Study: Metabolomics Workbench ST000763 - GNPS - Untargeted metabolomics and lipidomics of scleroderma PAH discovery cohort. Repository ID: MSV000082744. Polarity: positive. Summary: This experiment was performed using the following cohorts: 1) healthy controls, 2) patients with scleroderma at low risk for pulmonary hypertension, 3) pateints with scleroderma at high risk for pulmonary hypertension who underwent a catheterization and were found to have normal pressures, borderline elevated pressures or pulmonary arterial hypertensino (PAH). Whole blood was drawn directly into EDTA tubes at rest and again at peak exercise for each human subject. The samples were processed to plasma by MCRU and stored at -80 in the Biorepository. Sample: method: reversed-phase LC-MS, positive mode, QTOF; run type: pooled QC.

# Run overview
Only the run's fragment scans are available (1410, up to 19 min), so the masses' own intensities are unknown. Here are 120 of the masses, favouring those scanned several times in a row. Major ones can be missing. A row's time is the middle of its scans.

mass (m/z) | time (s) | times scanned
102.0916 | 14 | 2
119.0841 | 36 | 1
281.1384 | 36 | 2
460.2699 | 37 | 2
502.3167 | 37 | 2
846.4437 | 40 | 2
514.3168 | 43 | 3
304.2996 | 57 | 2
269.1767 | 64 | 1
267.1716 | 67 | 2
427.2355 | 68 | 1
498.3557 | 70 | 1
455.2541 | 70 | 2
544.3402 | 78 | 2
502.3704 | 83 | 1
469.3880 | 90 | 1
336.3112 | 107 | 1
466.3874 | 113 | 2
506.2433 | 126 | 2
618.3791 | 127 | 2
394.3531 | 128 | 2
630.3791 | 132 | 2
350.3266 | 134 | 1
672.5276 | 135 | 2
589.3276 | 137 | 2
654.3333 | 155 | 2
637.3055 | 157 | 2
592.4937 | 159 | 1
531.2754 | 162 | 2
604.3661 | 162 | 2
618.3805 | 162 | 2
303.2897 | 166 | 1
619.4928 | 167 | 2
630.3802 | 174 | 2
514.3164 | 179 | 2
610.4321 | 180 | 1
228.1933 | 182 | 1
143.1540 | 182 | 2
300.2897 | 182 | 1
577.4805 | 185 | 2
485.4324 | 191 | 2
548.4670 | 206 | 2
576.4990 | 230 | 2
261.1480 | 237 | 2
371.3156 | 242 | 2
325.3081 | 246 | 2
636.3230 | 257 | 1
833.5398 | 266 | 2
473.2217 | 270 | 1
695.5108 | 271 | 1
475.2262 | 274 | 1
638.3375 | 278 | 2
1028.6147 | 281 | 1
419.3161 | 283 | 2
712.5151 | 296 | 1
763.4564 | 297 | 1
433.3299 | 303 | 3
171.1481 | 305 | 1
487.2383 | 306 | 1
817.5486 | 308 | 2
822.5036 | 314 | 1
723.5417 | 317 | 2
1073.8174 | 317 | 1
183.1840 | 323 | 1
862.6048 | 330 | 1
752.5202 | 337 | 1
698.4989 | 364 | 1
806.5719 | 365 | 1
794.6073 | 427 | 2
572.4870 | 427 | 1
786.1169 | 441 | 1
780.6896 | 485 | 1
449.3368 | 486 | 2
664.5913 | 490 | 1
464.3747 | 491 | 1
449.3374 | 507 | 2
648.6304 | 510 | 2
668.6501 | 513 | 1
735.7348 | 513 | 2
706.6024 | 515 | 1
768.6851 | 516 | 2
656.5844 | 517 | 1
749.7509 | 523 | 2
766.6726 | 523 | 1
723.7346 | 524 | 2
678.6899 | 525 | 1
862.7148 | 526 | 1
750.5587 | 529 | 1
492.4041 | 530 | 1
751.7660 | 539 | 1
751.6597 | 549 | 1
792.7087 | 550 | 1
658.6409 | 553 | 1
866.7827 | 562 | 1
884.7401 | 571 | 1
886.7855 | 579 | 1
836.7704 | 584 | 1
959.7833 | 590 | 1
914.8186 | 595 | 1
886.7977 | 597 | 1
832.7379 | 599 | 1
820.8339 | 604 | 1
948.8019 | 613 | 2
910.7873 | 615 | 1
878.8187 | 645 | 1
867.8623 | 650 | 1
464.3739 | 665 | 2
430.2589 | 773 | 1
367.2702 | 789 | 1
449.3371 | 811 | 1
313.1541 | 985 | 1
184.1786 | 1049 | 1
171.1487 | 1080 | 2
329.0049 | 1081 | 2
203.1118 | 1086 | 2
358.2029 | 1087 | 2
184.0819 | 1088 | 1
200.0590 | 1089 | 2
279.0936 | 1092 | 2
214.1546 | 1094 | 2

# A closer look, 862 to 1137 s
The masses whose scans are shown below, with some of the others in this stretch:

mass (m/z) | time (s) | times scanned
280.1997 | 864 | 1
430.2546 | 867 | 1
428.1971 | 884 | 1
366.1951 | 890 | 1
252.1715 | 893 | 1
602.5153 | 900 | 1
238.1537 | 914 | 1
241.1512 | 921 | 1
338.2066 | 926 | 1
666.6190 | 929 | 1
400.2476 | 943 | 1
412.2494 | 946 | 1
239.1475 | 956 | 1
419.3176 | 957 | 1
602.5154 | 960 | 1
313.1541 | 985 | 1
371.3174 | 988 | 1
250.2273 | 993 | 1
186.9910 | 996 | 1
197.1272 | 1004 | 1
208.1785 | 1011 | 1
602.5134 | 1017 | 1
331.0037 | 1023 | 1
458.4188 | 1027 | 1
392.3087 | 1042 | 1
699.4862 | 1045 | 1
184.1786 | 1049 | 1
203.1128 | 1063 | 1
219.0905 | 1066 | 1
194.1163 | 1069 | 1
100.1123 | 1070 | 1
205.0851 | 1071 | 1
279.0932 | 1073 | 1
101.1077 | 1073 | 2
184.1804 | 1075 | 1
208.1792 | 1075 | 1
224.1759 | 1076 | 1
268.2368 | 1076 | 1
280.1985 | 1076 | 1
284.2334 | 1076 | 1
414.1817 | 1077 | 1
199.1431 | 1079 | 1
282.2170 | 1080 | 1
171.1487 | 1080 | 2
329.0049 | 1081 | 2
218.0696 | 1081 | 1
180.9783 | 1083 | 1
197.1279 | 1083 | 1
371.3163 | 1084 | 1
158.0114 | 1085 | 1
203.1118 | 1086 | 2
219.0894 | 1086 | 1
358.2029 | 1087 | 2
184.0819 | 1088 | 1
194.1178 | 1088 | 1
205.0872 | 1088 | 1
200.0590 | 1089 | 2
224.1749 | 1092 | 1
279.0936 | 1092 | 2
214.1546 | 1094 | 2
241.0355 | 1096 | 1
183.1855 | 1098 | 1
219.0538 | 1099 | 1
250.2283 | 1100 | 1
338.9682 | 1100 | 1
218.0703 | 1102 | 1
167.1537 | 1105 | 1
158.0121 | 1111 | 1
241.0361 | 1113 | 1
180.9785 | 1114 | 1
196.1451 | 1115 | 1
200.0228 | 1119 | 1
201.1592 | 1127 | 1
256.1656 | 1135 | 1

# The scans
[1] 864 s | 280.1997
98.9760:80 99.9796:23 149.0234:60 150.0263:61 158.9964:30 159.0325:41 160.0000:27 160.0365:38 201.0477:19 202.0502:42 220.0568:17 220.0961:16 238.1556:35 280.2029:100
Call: No confident match or formula.

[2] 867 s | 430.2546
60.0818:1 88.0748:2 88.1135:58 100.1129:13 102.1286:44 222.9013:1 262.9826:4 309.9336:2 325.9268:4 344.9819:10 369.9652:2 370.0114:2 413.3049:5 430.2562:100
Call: By mass alone: 102.1286 C6H16N+, 100.1129 C6H14N+.

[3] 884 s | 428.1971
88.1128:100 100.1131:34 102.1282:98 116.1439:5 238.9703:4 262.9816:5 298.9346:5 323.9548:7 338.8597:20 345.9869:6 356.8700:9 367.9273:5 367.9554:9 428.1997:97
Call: By mass alone: 102.1282 C6H16N+, 100.1131 C6H14N+, 88.1128 C5H14N+. Ranked ion formulas (unconfirmed): C26H26N3O3+ 0.24.

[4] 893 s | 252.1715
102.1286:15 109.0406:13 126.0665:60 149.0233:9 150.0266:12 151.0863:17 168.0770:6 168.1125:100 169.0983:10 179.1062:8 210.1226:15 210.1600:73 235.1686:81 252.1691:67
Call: Precursor loses C2H2O to 210.1600. By mass alone: 102.1286 C6H16N+. Ranked ion formulas (unconfirmed): C13H22N3O2+ 0.42.

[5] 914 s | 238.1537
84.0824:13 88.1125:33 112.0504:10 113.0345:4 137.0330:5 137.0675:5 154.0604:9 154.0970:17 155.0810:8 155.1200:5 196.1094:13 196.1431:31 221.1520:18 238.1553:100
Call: Precursor loses C2H2O to 196.1431. By mass alone: 154.0970 C7H12N3O+, 113.0345 C4H5N2O2+, 88.1125 C5H14N+.

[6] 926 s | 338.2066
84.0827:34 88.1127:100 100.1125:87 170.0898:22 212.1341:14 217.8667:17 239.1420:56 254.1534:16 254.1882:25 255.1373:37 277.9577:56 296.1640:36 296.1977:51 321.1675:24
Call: By mass alone: 100.1125 C6H14N+, 88.1127 C5H14N+.

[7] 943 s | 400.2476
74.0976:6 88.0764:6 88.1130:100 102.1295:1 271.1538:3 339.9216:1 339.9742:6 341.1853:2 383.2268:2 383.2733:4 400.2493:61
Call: By mass alone: 88.1130 C5H14N+, 88.0764 C4H10NO+. Ranked ion formulas (unconfirmed): C17H39NO7P+ 0.20.

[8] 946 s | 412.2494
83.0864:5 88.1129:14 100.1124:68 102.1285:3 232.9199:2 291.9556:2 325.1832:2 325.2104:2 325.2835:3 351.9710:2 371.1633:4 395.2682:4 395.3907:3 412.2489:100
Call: Ranked ion formulas (unconfirmed): C25H34NO4+ 0.52. The first would be C25H33NO4 as [M+H]+. Assuming C25H34NO4+: peaks explained: 102.1285 C6H16N+, 100.1124 C6H14N+, 88.1129 C5H14N+, 83.0864 C6H11+.

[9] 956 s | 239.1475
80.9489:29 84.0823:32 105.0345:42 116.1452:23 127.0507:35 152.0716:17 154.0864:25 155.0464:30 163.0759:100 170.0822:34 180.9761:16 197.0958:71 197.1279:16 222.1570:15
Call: Unknown.

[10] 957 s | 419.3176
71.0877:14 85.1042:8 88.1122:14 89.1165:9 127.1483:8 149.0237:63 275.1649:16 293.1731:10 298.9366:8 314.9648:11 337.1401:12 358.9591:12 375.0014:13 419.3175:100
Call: The ion is C26H43O4+.

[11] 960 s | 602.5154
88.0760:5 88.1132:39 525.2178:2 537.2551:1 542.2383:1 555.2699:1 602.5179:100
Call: By mass alone: 88.1132 C5H14N+, 88.0760 C4H10NO+. Ranked ion formulas (unconfirmed): C38H68NO4+ 0.57.

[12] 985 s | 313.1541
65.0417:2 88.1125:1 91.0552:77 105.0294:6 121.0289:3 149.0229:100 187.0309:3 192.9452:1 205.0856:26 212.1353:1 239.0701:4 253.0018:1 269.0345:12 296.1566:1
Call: By mass alone: 91.0552 C7H7+. Ranked ion formulas (unconfirmed): C18H21N2O3+ 0.48.

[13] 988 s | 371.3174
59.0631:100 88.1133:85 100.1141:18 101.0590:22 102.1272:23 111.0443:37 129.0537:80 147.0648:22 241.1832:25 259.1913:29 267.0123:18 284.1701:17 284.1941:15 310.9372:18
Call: By mass alone: 102.1272 C6H16N+.

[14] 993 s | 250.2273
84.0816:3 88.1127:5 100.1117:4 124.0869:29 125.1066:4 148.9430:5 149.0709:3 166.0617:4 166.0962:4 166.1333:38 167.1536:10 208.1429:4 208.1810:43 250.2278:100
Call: C15H28N3+; most likely C15H27N3 as [M+H]+. No structure assigned. Confidence 0.72.
Annotated peaks: 84.0816 C5H10N+ (loss of C10H18N2) | 88.1127 C5H14N+ (loss of C10H14N2) | 100.1117 C6H14N+ (loss of C9H14N2) | 124.0869 C6H10N3+ (loss of C9H18) | 125.1066 C7H13N2+ (loss of C8H15N) | 166.1333 C9H16N3+ (loss of C6H12) | 167.1536 C10H19N2+ (loss of C5H9N) | 208.1810 C12H22N3+ (loss of C3H6) | 250.2278 C15H28N3+ precursor

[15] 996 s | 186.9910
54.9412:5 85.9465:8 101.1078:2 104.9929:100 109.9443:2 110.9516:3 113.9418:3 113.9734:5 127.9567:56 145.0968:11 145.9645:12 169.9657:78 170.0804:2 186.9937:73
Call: Reads as inorganic or metal-containing ion. A better scan would help confirm this. Confidence 0.78.

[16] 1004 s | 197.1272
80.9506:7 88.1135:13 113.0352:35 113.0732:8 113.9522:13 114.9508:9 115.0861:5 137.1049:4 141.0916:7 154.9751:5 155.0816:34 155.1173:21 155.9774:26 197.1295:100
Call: C10H17N2O2+; most likely C10H16N2O2 as [M+H]+. No structure assigned. Confidence 0.85.
Annotated peaks: 113.0352 C4H5N2O2+ (loss of C6H12) | 115.0861 C5H11N2O+ (loss of C5H6O) | 141.0916 C8H13O2+ (loss of C2H4N2) | 155.0816 C7H11N2O2+ (loss of C3H6) | 155.1173 C8H15N2O+ (loss of C2H2O) | 197.1295 C10H17N2O2+ precursor

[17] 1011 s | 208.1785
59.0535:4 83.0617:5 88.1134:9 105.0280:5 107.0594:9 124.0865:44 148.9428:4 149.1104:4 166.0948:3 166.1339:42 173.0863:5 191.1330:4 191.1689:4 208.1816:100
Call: By mass alone: 124.0865 C6H10N3+.

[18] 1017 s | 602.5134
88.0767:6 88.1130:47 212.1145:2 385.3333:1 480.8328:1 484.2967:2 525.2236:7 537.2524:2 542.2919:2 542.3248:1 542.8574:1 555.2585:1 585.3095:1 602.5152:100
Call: By mass alone: 88.1130 C5H14N+, 88.0767 C4H10NO+. Ranked ion formulas (unconfirmed): C38H68NO4+ 0.26.

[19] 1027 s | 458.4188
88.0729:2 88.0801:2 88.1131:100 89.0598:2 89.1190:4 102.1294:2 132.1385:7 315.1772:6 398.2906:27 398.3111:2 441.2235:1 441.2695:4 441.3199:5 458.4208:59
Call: By mass alone: 132.1385 C7H18NO+, 88.1131 C5H14N+. Ranked ion formulas (unconfirmed): C27H56NO4+ 0.30.

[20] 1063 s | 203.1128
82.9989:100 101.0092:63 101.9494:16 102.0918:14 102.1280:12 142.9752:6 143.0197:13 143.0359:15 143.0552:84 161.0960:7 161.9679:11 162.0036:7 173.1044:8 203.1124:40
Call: By mass alone: 102.0918 C5H12NO+.

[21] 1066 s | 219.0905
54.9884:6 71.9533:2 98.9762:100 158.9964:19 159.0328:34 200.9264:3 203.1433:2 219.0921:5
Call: Reads as metal adduct ion. Confidence 0.71.

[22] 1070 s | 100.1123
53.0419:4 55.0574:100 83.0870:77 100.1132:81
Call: The ion is C6H14N+.

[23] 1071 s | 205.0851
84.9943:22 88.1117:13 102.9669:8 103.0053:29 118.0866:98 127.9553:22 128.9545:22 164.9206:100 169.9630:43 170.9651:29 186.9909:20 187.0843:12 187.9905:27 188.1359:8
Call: Ion formula probably C12H13O3+. This spectrum alone may not be enough to confirm it. Some main peaks are unassigned, so the spectrum may be mixed.

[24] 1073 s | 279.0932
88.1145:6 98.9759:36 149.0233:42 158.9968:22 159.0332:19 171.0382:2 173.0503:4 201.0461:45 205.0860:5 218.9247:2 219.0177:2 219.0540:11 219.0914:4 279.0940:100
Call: [M+H]+ of C18H15OP: Triphenylphosphine oxide, O=P(c1ccccc1)(c1ccccc1)c1ccccc1, or an isomer much like it.

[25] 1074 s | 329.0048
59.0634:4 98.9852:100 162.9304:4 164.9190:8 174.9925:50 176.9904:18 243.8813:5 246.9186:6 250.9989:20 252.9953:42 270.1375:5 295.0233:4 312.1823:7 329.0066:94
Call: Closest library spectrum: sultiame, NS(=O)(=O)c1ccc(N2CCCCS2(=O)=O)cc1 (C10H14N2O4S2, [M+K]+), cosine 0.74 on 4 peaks; too weak to name it.

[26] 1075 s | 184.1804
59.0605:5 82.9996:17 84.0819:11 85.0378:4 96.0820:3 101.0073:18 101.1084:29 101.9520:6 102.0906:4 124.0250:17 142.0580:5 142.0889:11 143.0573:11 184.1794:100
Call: By mass alone: 101.1084 C5H13N2+, 84.0819 C5H10N+, 59.0605 C2H7N2+.

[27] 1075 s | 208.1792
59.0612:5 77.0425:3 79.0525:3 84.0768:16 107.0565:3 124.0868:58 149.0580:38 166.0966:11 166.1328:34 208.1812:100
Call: Precursor loses C3H6 to 166.1328. By mass alone: 59.0612 C2H7N2+.

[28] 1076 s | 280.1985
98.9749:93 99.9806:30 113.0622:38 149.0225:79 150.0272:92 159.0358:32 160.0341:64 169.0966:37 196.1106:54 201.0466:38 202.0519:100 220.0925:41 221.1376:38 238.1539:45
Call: No confident match or formula.

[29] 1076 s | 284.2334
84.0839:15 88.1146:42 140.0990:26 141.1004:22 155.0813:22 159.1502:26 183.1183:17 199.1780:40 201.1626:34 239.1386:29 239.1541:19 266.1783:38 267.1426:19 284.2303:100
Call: By mass alone: 159.1502 C8H19N2O+.

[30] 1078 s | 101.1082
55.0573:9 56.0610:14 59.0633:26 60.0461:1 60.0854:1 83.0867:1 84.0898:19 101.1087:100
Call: Ion formula probably C5H13N2+. Possibly formed in the source.

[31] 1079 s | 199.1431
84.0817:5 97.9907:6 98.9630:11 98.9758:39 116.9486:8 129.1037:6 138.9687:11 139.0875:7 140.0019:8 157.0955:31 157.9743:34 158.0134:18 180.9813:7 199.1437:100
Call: Precursor loses C3H6 to 157.0955. By mass alone: 139.0875 C7H11N2O+, 84.0817 C5H10N+.

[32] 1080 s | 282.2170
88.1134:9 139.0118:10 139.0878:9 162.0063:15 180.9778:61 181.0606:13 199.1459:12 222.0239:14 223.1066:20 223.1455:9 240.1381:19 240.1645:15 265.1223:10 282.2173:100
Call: By mass alone: 139.0878 C7H11N2O+.

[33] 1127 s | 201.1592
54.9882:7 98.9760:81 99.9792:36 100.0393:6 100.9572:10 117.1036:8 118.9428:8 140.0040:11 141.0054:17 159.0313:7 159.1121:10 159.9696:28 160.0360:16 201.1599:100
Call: Precursor loses C3H6 to 159.1121. By mass alone: 100.0393 C4H6NO2+.

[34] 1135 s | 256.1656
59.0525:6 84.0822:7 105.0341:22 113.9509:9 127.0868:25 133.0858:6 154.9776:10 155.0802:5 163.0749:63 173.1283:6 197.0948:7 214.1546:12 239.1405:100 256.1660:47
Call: Ion formula probably C12H22N3O3+. Confidence 0.87.
Annotated peaks: 105.0341 C7H5O+ | 127.0868 C6H11N2O+ (loss of C6H11NO2) | 163.0749 C10H11O2+ | 173.1283 C8H17N2O2+ (loss of C4H5NO) | 214.1546 C10H20N3O2+ (loss of C2H2O) | 239.1405 C12H19N2O3+ (loss of NH3) | 256.1660 C12H22N3O3+ precursor

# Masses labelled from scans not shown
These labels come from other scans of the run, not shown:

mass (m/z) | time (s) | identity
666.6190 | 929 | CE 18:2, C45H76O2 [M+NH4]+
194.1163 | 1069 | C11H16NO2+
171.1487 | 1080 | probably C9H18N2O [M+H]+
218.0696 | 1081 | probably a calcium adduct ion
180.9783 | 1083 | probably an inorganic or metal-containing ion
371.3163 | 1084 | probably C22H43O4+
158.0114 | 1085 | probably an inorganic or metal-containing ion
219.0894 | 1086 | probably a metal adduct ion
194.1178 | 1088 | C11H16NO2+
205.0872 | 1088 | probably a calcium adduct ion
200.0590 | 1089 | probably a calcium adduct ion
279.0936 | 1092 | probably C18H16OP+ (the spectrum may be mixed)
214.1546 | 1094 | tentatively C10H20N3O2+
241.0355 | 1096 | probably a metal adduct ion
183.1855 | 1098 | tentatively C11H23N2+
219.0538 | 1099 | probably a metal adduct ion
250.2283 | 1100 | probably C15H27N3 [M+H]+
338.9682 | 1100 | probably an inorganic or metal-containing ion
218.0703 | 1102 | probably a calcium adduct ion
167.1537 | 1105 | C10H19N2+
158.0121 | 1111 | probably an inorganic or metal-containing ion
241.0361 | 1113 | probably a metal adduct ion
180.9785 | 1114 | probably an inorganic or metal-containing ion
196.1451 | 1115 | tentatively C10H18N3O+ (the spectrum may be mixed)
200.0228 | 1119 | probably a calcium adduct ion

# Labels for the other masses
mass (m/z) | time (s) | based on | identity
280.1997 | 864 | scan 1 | unlabelled
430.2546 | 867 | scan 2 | unlabelled
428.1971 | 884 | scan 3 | unlabelled
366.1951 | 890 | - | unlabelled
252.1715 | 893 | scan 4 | unlabelled
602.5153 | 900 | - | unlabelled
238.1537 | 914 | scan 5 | unlabelled
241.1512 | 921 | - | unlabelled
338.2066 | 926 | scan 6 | unlabelled
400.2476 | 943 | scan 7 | unlabelled
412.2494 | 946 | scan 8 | unlabelled
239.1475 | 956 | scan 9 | unlabelled
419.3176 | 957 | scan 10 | probably C26H43O4+
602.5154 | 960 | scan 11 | unlabelled
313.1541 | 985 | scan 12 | unlabelled
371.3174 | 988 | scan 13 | unlabelled
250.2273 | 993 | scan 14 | probably C15H27N3 [M+H]+
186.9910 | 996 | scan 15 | probably an inorganic or metal-containing ion
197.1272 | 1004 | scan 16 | probably C10H16N2O2 [M+H]+
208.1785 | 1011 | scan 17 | unlabelled
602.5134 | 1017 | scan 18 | unlabelled
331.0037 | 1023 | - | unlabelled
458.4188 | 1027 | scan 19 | unlabelled
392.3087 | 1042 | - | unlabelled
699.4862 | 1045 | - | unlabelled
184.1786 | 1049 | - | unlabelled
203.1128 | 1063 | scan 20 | unlabelled
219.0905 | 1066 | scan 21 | probably a metal adduct ion
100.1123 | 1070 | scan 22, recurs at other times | probably C6H14N+ (perhaps background, or a peak's tail)
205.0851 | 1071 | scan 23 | tentatively C12H13O3+ (the spectrum may be mixed)
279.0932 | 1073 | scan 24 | likely Triphenylphosphine oxide or an isomer, C18H15OP [M+H]+, usually a lab contaminant
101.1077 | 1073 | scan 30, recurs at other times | tentatively C5H13N2+ (perhaps background, or a peak's tail)
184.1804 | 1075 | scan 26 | unlabelled
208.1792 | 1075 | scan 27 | unlabelled
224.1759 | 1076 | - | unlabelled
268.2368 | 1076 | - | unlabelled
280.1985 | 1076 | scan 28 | unlabelled
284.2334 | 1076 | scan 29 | unlabelled
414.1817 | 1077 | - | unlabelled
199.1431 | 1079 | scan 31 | unlabelled
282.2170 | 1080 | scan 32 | unlabelled
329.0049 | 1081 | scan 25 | unlabelled
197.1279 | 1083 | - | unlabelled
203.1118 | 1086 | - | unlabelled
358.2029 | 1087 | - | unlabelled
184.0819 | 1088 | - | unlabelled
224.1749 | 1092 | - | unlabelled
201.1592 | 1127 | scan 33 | unlabelled
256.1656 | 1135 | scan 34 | tentatively C12H22N3O3+